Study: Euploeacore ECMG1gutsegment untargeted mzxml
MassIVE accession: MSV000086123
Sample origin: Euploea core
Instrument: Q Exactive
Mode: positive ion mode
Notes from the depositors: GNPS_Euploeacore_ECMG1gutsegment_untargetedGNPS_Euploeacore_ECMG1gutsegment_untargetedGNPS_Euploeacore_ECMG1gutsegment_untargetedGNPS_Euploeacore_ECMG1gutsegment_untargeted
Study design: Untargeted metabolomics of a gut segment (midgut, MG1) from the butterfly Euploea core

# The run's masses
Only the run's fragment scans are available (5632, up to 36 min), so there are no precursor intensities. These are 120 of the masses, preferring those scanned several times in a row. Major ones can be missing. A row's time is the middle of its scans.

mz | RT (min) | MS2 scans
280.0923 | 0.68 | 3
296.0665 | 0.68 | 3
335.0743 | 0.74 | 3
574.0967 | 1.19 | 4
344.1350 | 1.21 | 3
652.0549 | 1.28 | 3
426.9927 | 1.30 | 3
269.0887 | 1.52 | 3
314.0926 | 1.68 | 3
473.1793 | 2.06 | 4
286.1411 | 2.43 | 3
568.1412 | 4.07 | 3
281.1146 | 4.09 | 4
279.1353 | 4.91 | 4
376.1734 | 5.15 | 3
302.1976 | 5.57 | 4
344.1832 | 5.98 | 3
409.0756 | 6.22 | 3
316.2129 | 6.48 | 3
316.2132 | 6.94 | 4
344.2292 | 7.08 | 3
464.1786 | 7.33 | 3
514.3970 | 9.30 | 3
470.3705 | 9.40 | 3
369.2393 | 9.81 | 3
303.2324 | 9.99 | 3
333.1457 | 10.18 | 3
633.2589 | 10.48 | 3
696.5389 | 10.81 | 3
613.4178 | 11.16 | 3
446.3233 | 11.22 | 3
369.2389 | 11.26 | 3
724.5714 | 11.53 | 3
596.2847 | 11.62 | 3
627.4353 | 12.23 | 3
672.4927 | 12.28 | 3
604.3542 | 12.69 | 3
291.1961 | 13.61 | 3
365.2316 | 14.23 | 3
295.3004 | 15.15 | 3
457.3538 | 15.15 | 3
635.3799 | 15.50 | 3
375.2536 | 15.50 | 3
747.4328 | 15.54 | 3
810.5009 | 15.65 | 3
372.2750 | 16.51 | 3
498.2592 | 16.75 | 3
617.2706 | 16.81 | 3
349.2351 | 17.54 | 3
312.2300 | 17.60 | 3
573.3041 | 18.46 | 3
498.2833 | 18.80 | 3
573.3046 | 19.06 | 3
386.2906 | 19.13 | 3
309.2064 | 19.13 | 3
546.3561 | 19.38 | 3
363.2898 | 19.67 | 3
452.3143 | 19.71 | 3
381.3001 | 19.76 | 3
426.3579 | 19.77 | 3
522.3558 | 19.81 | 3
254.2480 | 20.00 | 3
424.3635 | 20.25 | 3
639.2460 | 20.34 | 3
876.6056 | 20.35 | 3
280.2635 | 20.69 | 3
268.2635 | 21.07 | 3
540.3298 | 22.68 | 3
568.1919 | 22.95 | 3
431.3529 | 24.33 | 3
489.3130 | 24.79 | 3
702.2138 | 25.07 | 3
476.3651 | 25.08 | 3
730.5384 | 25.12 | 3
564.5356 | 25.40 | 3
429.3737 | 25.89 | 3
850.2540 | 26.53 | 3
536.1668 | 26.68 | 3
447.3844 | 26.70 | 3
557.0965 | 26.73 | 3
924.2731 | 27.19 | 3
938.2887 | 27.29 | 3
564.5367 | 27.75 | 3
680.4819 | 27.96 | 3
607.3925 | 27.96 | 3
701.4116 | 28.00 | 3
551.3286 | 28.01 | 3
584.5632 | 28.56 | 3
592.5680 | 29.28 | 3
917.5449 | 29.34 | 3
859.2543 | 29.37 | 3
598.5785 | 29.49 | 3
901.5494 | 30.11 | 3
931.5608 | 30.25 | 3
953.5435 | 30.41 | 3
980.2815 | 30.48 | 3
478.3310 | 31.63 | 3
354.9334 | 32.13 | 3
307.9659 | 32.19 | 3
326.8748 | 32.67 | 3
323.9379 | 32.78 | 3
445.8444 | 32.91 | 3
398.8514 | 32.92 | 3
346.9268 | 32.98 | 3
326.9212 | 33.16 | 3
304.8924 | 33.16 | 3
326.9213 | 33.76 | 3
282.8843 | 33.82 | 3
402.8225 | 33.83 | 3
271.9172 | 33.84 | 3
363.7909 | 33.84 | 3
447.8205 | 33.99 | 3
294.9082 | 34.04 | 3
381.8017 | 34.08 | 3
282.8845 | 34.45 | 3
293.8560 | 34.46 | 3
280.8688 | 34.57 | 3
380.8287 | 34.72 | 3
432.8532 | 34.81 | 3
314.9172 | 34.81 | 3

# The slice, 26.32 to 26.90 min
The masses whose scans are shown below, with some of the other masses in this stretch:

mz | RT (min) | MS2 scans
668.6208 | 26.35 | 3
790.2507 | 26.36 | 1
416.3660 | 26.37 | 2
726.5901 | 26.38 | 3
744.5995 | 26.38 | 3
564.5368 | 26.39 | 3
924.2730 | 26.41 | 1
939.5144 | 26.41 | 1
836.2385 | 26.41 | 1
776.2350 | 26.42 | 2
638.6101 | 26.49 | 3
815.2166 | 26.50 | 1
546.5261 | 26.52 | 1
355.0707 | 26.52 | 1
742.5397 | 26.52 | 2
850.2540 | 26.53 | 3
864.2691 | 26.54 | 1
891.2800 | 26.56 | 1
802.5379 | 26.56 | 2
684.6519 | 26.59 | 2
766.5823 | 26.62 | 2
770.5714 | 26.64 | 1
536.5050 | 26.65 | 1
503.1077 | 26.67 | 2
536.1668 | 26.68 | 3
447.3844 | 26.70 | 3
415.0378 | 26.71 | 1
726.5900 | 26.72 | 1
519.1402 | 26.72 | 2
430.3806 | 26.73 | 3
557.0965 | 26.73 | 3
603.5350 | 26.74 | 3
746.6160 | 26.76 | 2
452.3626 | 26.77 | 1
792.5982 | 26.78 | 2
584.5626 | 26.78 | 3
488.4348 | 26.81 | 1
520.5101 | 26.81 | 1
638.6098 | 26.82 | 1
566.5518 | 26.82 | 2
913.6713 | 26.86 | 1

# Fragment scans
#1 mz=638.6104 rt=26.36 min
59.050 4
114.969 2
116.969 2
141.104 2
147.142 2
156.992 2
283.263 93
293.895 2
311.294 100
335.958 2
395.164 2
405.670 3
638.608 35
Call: Ion formula probably C40H80NO4+.
Peaks:
- 283.263 = C18H35O2+
- 311.294 = C20H39O2+
- 638.608 = C40H80NO4+ precursor

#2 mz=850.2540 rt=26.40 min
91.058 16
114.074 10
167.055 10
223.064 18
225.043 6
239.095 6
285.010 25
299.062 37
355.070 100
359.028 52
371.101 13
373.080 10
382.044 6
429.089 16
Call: Reads as siloxane background ion.

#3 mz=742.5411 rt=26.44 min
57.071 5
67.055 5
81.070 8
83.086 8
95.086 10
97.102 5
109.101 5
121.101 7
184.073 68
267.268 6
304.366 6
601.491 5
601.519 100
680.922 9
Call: The ion is C41H77NO8P+. Likely class: Glycerophospholipids.
Peaks:
- 57.071 = C4H9+
- 67.055 = C5H7+
- 81.070 = C6H9+
- 83.086 = C6H11+
- 95.086 = C7H11+
- 97.102 = C7H13+
- 109.101 = C8H13+
- 121.101 = C9H13+
- 184.073 = C5H15NO4P+
- 267.268 = C18H35O+
- 601.519 = C39H69O4+ loss of C2H8NO4P

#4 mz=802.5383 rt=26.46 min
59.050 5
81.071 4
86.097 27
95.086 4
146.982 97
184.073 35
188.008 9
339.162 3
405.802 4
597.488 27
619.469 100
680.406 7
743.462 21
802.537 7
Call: Likely formula C44H78NO8P ([M+Na]+, ion C44H78NNaO8P+).
Peaks:
- 59.050 = C3H7O+
- 81.071 = C6H9+
- 86.097 = C5H12N+
- 95.086 = C7H11+
- 146.982 = C2H5NaO4P+
- 188.008 = C4H8NNaO4P+
- 743.462 = C41H69NaO8P+ loss of C3H9N
- 802.537 = C44H78NNaO8P+ precursor

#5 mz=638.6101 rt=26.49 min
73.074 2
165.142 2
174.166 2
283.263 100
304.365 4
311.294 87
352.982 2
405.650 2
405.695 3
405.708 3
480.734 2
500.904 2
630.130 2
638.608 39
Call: The ion is C40H80NO4+.
Peaks:
- 283.263 = C18H35O2+
- 311.294 = C20H39O2+
- 638.608 = C40H80NO4+ precursor

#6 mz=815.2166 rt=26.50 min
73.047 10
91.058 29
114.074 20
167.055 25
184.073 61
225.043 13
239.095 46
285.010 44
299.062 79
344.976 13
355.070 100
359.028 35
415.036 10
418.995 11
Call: Reads as siloxane background ion.

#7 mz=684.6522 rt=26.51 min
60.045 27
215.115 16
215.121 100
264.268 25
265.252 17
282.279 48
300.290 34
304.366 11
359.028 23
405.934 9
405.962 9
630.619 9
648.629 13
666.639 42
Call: The ion is C42H86NO5+. Likely class: Sphingolipids.
Peaks:
- 60.045 = C2H6NO+
- 264.268 = C18H34N+
- 265.252 = C18H33O+
- 282.279 = C18H36NO+
- 300.290 = C18H38NO2+
- 630.619 = C42H80NO2+ loss of 3 H2O
- 648.629 = C42H82NO3+ loss of 2 H2O
- 666.639 = C42H84NO4+ loss of H2O

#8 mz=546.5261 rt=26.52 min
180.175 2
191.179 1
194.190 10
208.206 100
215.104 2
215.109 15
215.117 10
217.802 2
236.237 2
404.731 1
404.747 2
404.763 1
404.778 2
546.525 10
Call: Tentatively the lipid Cer 36:2;O2 (C36H69NO3, [M+H-H2O]+).
Peaks:
- 194.190 = C13H24N+
- 208.206 = C14H26N+
- 546.525 = C36H68NO2+ precursor

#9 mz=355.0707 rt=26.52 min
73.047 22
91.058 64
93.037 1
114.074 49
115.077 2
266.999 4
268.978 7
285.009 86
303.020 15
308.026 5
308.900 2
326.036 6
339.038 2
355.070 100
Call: Reads as siloxane background ion.

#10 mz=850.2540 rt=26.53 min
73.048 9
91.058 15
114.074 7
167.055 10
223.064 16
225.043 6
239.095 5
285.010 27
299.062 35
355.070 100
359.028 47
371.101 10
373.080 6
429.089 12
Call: Reads as siloxane background ion.

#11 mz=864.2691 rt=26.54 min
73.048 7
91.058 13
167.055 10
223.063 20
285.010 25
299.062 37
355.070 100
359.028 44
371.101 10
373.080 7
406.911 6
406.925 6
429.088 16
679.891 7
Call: Reads as siloxane background ion.

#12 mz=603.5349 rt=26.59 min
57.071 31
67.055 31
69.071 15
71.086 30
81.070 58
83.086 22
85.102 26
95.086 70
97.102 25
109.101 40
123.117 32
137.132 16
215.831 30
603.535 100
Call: Likely formula C39H72O5 ([M+H-H2O]+, ion C39H71O4+). Likely class: Glycerolipids.
Peaks:
- 57.071 = C4H9+
- 67.055 = C5H7+
- 69.071 = C5H9+
- 71.086 = C5H11+
- 81.070 = C6H9+
- 83.086 = C6H11+
- 85.102 = C6H13+
- 95.086 = C7H11+
- 97.102 = C7H13+
- 109.101 = C8H13+
- 123.117 = C9H15+
- 137.132 = C10H17+
- 603.535 = C39H71O4+ precursor

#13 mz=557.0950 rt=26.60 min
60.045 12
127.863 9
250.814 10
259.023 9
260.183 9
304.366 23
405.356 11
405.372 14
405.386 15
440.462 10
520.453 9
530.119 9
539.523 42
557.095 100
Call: Small ions: 60.045 C2H6NO+. No formula scored well. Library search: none.

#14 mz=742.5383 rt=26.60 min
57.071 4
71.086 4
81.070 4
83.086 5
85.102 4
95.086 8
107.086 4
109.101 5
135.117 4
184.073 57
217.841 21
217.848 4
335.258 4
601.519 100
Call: The ion is C41H77NO8P+. Likely class: Glycerophospholipids.
Peaks:
- 71.086 = C5H11+
- 81.070 = C6H9+
- 83.086 = C6H11+
- 95.086 = C7H11+
- 109.101 = C8H13+
- 135.117 = C10H15+
- 184.073 = C5H15NO4P+
- 601.519 = C39H69O4+ loss of C2H8NO4P

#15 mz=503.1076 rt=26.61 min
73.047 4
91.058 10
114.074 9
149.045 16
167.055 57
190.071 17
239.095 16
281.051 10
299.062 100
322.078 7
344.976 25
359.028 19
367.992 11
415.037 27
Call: Reads as siloxane background ion.

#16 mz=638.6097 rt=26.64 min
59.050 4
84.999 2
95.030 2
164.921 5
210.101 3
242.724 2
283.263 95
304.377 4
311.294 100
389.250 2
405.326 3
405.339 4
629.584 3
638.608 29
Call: The ion is C40H80NO4+.
Peaks:
- 283.263 = C18H35O2+
- 311.294 = C20H39O2+
- 638.608 = C40H80NO4+ precursor

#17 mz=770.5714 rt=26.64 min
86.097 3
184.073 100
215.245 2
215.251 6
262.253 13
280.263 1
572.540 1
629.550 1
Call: The ion is C43H81NO8P+. Likely class: Glycerophospholipids.
Peaks:
- 184.073 = C5H15NO4P+
- 262.253 = C18H32N+

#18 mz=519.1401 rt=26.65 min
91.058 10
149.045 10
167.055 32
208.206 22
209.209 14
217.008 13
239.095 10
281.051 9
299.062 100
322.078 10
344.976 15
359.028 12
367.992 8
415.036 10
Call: Reads as siloxane background ion.

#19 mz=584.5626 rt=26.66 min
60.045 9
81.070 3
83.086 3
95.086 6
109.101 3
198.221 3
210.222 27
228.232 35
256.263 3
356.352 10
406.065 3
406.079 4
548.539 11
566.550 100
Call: Tentatively the lipid Cer 36:0;O3 (C36H73NO4, [M+H]+).
Peaks:
- 60.045 = C2H6NO+
- 95.086 = C7H11+
- 210.222 = C14H28N+
- 228.232 = C14H30NO+
- 356.352 = C22H46NO2+
- 548.539 = C36H70NO2+ loss of 2 H2O
- 566.550 = C36H72NO3+ loss of H2O

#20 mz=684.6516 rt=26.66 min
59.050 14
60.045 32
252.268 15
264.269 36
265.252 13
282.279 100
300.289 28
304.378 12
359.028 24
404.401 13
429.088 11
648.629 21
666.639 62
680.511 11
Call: Likely formula C42H85NO5 ([M+H]+, ion C42H86NO5+).
Peaks:
- 59.050 = C3H7O+
- 60.045 = C2H6NO+
- 252.268 = C17H34N+
- 264.269 = C18H34N+
- 265.252 = C18H33O+
- 282.279 = C18H36NO+
- 300.289 = C18H38NO2+
- 648.629 = C42H82NO3+ loss of 2 H2O
- 666.639 = C42H84NO4+ loss of H2O

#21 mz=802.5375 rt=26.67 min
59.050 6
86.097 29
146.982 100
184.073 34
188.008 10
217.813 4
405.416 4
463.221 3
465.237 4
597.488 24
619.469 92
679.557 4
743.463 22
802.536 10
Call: Likely formula C44H78NO8P ([M+Na]+, ion C44H78NNaO8P+).
Peaks:
- 59.050 = C3H7O+
- 86.097 = C5H12N+
- 146.982 = C2H5NaO4P+
- 188.008 = C4H8NNaO4P+
- 465.237 = C23H39NaO6P+
- 743.463 = C41H69NaO8P+ loss of C3H9N
- 802.536 = C44H78NNaO8P+ precursor

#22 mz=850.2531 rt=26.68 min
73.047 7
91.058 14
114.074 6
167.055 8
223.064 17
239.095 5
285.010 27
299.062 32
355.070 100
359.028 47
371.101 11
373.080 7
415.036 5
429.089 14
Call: Reads as siloxane background ion.

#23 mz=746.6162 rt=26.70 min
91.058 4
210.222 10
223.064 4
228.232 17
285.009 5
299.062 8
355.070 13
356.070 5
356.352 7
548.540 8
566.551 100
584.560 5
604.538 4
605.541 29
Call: Tentatively the lipid HexCer 36:0;O3 (C42H83NO9, [M+H]+).
Peaks:
- 210.222 = C14H28N+
- 228.232 = C14H30NO+
- 356.352 = C22H46NO2+
- 548.540 = C36H70NO2+ loss of C6H14O7
- 566.551 = C36H72NO3+ loss of C6H12O6
- 584.560 = C36H74NO4+ loss of C6H10O5

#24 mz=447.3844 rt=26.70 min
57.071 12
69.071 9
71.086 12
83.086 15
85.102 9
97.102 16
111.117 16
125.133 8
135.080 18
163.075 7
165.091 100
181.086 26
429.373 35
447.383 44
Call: Likely formula C29H50O3 ([M+H]+, ion C29H51O3+). Likely class: Prenol lipids.
Peaks:
- 57.071 = C4H9+
- 69.071 = C5H9+
- 71.086 = C5H11+
- 83.086 = C6H11+
- 85.102 = C6H13+
- 97.102 = C7H13+
- 111.117 = C8H15+
- 125.133 = C9H17+
- 135.080 = C9H11O+
- 163.075 = C10H11O2+
- 165.091 = C10H13O2+
- 181.086 = C10H13O3+
- 429.373 = C29H49O2+ loss of H2O
- 447.383 = C29H51O3+ precursor
Ranked candidates for C29H50O3 [M+H]+:
- Tocopherylquinone, CC1=C(C)C(=O)C(CCC(C)(O)CCCC(C)CCCC(C)CCCC(C)C)=C(C)C1=O 0.50
- CC1=C(C)C(=O)C2(CCC(C)CCCC(C)CCCC(C)CCCC(C)C)OC2(C)C1=O 0.06
- CC1=C(C)C2=C(CCC(C)(CCCC(C)CCCC(C)CCCC(C)C)O2)C(C)(O)C1=O 0.06
- Cc1c(O)c(C)c2c(c1CO)OC(C)(CCCC(C)CCCC(C)CCCC(C)C)CC2 0.05
- CC1=C(C)C(C)(O)C(=O)C2=C1OC(C)(CCCC(C)CCCC(C)CCCC(C)C)CC2 0.04
- something else 0.29

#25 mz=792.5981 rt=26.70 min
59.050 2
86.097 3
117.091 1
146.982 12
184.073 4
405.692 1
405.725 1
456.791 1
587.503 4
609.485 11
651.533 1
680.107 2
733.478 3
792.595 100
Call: Small ions: 86.097 C5H12N+, 59.050 C3H7O+. No formula scored well. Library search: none.

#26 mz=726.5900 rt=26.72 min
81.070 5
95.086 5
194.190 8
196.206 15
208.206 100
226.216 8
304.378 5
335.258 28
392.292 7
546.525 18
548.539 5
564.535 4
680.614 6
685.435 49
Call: Likely formula C42H79NO8 ([M+H]+, ion C42H80NO8+). Likely class: Sphingolipids.
Peaks:
- 81.070 = C6H9+
- 95.086 = C7H11+
- 194.190 = C13H24N+
- 196.206 = C13H26N+
- 208.206 = C14H26N+
- 226.216 = C14H28NO+
- 335.258 = C21H35O3+
- 546.525 = C36H68NO2+ loss of C6H12O6
- 548.539 = C36H70NO2+ loss of C6H10O6
- 564.535 = C36H70NO3+ loss of C6H10O5

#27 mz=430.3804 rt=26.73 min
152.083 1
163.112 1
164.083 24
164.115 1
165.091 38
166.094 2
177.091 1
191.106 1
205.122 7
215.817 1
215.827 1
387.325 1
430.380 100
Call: No formula scored well. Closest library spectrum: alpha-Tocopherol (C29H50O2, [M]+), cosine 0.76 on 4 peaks; too weak to name it.

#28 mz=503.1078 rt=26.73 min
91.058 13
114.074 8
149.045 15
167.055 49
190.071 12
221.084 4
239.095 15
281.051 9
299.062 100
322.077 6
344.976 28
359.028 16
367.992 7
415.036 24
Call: Reads as siloxane background ion.

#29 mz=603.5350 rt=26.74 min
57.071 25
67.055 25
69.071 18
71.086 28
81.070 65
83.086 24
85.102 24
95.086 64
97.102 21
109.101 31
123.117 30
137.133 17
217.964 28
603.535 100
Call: Likely formula C39H72O5 ([M+H-H2O]+, ion C39H71O4+). Likely class: Glycerolipids.
Peaks:
- 57.071 = C4H9+
- 67.055 = C5H7+
- 69.071 = C5H9+
- 71.086 = C5H11+
- 81.070 = C6H9+
- 83.086 = C6H11+
- 85.102 = C6H13+
- 95.086 = C7H11+
- 97.102 = C7H13+
- 109.101 = C8H13+
- 123.117 = C9H15+
- 137.133 = C10H17+
- 603.535 = C39H71O4+ precursor

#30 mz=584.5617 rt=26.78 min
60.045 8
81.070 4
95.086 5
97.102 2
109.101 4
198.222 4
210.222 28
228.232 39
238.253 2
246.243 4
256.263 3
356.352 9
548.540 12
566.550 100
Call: Tentatively the lipid Cer 36:0;O3 (C36H73NO4, [M+H]+).
Peaks:
- 60.045 = C2H6NO+
- 81.070 = C6H9+
- 95.086 = C7H11+
- 210.222 = C14H28N+
- 228.232 = C14H30NO+
- 356.352 = C22H46NO2+
- 548.540 = C36H70NO2+ loss of 2 H2O
- 566.550 = C36H72NO3+ loss of H2O

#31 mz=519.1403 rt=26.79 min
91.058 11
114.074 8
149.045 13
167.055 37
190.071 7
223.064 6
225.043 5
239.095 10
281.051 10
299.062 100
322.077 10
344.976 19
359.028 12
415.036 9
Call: Reads as siloxane background ion.

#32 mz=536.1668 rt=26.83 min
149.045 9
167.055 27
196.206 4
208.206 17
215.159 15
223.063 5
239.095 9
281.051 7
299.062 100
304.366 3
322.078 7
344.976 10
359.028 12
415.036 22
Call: Reads as siloxane background ion.

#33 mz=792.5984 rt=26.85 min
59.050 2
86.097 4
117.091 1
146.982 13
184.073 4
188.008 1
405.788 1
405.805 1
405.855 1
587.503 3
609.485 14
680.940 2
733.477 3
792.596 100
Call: Small ions: 117.091 C6H13O2+, 86.097 C5H12N+, 59.050 C3H7O+. No formula scored well. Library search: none.

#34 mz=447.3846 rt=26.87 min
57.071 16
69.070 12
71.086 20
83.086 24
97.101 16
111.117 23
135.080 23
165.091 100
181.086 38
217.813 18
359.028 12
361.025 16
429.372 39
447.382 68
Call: The ion is C29H51O3+. Likely class: Prenol lipids.
Peaks:
- 57.071 = C4H9+
- 69.070 = C5H9+
- 71.086 = C5H11+
- 83.086 = C6H11+
- 97.101 = C7H13+
- 111.117 = C8H15+
- 135.080 = C9H11O+
- 165.091 = C10H13O2+
- 181.086 = C10H13O3+
- 429.372 = C29H49O2+ loss of H2O
- 447.382 = C29H51O3+ precursor

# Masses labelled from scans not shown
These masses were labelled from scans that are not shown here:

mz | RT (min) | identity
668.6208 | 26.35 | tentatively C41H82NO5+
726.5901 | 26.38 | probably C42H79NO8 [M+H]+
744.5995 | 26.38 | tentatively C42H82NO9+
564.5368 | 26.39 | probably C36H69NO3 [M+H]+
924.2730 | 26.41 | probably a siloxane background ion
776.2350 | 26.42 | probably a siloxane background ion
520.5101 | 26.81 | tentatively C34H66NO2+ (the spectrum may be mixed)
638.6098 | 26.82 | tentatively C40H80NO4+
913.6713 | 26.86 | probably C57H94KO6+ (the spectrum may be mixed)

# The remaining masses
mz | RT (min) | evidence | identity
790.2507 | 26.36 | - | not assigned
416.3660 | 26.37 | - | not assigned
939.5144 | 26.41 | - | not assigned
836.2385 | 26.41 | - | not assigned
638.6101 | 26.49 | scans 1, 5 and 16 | tentatively C40H80NO4+
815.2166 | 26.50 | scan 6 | probably a siloxane background ion
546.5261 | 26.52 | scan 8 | tentatively Cer 36:2;O2, C36H69NO3 [M+H-H2O]+
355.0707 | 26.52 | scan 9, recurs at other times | probably a siloxane background ion (perhaps background, or a peak's tail)
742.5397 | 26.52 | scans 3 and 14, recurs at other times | C41H77NO8P+ (perhaps background, or a peak's tail)
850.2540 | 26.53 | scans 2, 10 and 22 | probably a siloxane background ion
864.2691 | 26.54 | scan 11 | probably a siloxane background ion
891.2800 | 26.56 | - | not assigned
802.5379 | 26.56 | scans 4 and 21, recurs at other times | probably C44H78NO8P [M+Na]+ (perhaps background, or a peak's tail)
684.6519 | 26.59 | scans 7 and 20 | probably C42H85NO5 [M+H]+
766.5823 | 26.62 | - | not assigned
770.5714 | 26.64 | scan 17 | C43H81NO8P+
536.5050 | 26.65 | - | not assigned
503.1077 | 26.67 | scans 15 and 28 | probably a siloxane background ion
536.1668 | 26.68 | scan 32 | probably a siloxane background ion
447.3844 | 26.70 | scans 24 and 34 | probably C29H50O3 [M+H]+
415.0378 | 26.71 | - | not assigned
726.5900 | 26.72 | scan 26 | probably C42H79NO8 [M+H]+
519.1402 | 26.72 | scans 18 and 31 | probably a siloxane background ion
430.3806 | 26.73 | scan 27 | not assigned
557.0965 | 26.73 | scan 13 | not assigned
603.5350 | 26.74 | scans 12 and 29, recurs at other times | probably C39H72O5 [M+H-H2O]+ (perhaps background, or a peak's tail)
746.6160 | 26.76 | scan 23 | tentatively HexCer 36:0;O3, C42H83NO9 [M+H]+
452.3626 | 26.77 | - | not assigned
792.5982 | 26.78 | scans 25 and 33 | not assigned
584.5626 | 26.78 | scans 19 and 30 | tentatively Cer 36:0;O3, C36H73NO4 [M+H]+
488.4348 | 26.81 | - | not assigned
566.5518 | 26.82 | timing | probably [M+H-H2O]+ of the molecule that gives 584.5626 (tentatively Cer 36:0;O3)

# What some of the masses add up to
- At 26.78 min, 2 masses probably come from one molecule, tentatively Cer 36:0;O3 (C36H73NO4): 584.5626 [M+H]+ and 566.5518 [M+H-H2O]+.